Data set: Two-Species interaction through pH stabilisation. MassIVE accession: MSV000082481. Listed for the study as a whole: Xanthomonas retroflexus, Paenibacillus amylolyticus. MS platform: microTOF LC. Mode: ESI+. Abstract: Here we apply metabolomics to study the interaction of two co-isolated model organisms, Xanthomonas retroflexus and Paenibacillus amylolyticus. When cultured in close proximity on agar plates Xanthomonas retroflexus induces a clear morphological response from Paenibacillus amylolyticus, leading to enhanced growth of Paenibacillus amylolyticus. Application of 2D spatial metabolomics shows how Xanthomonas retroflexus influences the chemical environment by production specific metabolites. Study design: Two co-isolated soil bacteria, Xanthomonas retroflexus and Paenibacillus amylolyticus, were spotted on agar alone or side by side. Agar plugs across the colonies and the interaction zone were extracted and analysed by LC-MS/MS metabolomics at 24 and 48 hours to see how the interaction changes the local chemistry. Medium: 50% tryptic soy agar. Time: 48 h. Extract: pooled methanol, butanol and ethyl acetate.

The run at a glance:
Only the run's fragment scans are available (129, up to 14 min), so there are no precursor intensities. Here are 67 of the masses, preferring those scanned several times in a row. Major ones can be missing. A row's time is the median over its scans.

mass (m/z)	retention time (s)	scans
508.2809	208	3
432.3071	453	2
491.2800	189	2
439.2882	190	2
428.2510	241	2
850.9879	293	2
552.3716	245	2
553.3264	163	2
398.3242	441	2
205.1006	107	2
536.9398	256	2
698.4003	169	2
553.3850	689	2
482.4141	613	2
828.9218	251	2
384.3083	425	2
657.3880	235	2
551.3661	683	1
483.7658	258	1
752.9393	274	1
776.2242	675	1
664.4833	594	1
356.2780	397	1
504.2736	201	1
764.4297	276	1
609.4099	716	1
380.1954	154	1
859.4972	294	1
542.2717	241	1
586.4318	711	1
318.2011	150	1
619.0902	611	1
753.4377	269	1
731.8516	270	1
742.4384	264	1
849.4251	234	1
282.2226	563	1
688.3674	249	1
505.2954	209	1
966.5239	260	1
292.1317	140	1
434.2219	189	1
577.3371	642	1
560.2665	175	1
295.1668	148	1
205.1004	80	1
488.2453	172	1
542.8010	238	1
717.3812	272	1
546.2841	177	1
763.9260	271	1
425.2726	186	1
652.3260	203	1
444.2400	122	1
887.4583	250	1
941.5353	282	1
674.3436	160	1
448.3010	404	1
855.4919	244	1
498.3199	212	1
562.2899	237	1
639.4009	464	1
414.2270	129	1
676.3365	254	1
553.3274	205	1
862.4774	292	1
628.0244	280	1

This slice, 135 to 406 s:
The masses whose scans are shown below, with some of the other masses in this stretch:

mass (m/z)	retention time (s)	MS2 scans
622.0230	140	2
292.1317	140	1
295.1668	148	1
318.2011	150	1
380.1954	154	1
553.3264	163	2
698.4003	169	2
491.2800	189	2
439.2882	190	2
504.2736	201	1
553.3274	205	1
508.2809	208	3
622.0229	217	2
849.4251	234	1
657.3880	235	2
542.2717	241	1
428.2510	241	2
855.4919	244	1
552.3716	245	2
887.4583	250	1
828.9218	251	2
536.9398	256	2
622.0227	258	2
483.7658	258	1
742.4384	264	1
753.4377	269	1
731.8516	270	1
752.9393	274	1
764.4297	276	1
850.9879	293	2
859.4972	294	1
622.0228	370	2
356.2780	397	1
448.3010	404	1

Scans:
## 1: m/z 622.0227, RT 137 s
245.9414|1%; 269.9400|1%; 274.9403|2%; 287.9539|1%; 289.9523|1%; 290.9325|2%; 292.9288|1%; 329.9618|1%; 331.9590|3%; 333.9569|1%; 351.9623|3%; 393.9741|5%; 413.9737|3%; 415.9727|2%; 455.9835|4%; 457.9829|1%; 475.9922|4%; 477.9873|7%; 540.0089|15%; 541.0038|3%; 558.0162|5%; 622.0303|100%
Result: Likely inorganic or metal-containing ion. This scan alone may not settle the call. Confidence 0.67.

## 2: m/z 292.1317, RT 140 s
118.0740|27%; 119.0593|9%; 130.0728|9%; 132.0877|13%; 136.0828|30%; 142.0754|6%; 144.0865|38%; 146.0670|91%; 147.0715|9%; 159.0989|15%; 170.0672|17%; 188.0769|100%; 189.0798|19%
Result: Ion formula probably C14H18N3O4+. This scan alone may not settle the call. Much of the strong signal is not assigned to this ion.

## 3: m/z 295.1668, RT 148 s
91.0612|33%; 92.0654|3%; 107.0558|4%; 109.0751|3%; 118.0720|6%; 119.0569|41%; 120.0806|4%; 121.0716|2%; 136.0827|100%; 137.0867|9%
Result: Ion formula C15H23N2O4+; adduct and structure open. Much of the strong signal is not assigned to this ion.

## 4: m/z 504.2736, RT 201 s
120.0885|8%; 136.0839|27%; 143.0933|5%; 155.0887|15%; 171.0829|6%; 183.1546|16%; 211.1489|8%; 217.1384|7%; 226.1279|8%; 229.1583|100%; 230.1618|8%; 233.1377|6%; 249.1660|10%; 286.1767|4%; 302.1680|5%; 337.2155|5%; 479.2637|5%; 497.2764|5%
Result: Ion formula probably C26H38N3O7+. Confidence 0.53.
Assigned peaks: 171.0829: C12H11O+ | 211.1489: C16H19+ | 226.1279: C8H20NO6+ | 233.1377: C11H21O5+ | 249.1660: C19H21+ | 286.1767: C13H24N3O4+

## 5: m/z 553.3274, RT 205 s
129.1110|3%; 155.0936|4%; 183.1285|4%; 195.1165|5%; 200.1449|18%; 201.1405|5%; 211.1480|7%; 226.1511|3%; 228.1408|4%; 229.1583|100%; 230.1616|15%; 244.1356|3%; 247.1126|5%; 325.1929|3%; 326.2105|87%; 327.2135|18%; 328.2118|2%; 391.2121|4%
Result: Tentatively CCC(C)C(NC(=O)C(N)CC(N)=O)C(=O)N1CCCC1C(=O)N1CCCC1C(=O)NC(CC(C)C)C(=O)O or a related isomer (C26H44N6O7, [M+H]+). Confidence 0.51.
Ranked candidates for C26H44N6O7 [M+H]+: CCC(C)C(NC(=O)C(N)CC(N)=O)C(=O)N1CCCC1C(=O)N1CCCC1C(=O)NC(CC(C)C)C(=O)O (0.08) | CC(C)CC(NC(=O)C1CCCN1C(=O)C1CCCN1C(=O)C(NC(=O)C(N)CCC(N)=O)C(C)C)C(=O)O (in silico) (0.07) | CCC(C)C(NC(=O)C1CCCN1C(=O)C1CCCN1C(=O)C(NC(=O)C(N)CC(N)=O)C(C)CC)C(=O)O (in silico) (0.04) | none of these (0.81)
Assigned peaks: 195.1165: C15H15+ | 200.1449: C14H18N+ | 201.1405: C13H17N2+ | 211.1480: C16H19+ | 247.1126: C18H15O+

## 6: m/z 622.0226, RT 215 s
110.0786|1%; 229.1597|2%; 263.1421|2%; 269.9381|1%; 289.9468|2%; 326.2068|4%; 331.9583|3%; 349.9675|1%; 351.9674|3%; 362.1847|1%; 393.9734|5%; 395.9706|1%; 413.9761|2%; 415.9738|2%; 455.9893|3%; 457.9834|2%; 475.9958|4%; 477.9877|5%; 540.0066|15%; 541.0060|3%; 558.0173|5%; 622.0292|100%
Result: Likely inorganic or metal-containing ion. This scan alone may not settle the call. Confidence 0.76.

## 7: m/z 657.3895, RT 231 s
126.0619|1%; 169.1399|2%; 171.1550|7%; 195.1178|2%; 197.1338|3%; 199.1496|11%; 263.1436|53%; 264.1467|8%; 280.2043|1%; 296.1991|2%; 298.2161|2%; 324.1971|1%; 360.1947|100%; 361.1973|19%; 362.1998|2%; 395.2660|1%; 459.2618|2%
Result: [M+H]+ of C34H52N6O7; probably CC(C)C(N)C(=O)NC(C(=O)NC(C(=O)N1CCCC1C(=O)N1CCCC1C(=O)NC(Cc1ccccc1)C(=O)O)C(C)C)C(C)C or a near isomer. Confidence 0.75.
Assigned peaks: 199.1496: C15H19+

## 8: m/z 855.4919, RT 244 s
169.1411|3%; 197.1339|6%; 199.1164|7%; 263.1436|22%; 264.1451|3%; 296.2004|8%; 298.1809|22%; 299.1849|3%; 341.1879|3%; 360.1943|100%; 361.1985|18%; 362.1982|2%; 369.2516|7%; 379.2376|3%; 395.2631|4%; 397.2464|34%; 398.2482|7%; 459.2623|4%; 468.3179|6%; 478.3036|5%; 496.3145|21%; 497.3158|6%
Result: Likely formula C43H66N8O10 ([M+H]+, ion C43H67N8O10+). Confidence 0.72.
Ranked candidates for C43H66N8O10 [M+H]+: CC(C)C(NC(=O)C(NC(=O)C1CCCN1C(=O)C(N)C(C)O)C(C)C)C(=O)NC(C(=O)N1CCCC1C(=O)N1CCCC1C(=O)NC(Cc1ccccc1)C(=O)O)C(C)C (0.16) | none of these (0.84)
Assigned peaks: 197.1339: C15H17+

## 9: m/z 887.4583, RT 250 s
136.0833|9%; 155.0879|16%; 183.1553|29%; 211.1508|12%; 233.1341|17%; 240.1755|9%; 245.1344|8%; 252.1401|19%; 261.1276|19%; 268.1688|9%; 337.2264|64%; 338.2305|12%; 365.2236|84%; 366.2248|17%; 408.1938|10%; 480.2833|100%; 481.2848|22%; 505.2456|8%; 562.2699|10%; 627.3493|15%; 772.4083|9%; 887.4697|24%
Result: Ion formula probably C46H63N8O10+. This scan alone may not settle the call. Confidence 0.69.
Ranked candidates for C46H62N8O10 [M+H]+: CCC(C)C(NC(=O)C1CCCN1C(=O)CNC(=O)C1CCCN1C(=O)C(Cc1ccccc1)NC(=O)C1CCCN1C(=O)C(N)Cc1ccc(O)cc1)C(=O)N1CCCC1C(=O)O (0.26) | none of these (0.74)
Assigned peaks: 233.1341: C18H17+ | 240.1755: C17H22N+ | 887.4697: precursor

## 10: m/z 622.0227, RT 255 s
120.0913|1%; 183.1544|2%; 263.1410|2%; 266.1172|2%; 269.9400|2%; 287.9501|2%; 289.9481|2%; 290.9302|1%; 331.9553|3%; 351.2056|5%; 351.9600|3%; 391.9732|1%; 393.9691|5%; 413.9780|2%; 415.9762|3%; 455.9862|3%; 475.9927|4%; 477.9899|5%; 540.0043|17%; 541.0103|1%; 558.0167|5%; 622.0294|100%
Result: Likely inorganic or metal-containing ion. This scan alone may not settle the call. Confidence 0.76.

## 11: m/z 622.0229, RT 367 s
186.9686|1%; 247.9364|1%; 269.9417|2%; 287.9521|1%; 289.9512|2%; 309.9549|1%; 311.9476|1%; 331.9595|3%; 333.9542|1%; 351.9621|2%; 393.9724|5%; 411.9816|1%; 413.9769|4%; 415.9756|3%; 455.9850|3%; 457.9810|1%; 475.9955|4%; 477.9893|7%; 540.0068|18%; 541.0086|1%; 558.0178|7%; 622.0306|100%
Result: Likely inorganic or metal-containing ion. This scan alone may not settle the call. Confidence 0.76.

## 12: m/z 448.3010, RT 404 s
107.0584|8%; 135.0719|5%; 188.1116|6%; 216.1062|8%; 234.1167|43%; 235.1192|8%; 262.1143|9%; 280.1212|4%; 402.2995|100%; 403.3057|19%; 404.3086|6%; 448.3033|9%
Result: Ion formula probably C26H42NO5+. Confidence 0.72.
Assigned peaks: 280.1212: C14H18NO5+ | 402.2995: C25H40NO3+ loss of CH2O2 | 448.3033: precursor

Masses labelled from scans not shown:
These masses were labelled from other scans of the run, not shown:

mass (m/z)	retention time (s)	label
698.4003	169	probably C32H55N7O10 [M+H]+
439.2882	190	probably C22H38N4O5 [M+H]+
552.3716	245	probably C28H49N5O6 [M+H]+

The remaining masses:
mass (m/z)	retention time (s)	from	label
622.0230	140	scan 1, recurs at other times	probably an inorganic or metal-containing ion (perhaps background, or a peak's tail)
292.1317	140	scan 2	tentatively C14H18N3O4+ (the spectrum may be mixed)
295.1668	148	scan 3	probably C15H23N2O4+ (the spectrum may be mixed)
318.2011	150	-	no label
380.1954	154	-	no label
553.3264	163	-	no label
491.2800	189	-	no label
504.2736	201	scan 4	tentatively C26H38N3O7+
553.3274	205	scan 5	tentatively CCC(C)C(NC(=O)C(N)CC(N)=O)C(=O)N1CCCC1C(=O)N1CCCC1C(=O)NC(CC(C)C)C(=O)O or an isomer, C26H44N6O7 [M+H]+
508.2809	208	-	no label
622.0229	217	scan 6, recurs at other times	probably an inorganic or metal-containing ion (perhaps background, or a peak's tail)
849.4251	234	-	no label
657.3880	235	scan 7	likely CC(C)C(N)C(=O)NC(C(=O)NC(C(=O)N1CCCC1C(=O)N1CCCC1C(=O)NC(Cc1ccccc1)C(=O)O)C(C)C)C(C)C or an isomer, C34H52N6O7 [M+H]+
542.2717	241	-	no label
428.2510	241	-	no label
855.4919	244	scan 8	probably C43H66N8O10 [M+H]+
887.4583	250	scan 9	tentatively C46H63N8O10+
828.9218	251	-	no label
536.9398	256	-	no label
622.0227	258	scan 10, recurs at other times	probably an inorganic or metal-containing ion (perhaps background, or a peak's tail)
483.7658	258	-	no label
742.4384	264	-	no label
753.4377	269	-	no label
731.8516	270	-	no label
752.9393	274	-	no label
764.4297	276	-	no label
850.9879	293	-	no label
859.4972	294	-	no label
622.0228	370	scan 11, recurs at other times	probably an inorganic or metal-containing ion (perhaps background, or a peak's tail)
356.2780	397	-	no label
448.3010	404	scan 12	tentatively C26H42NO5+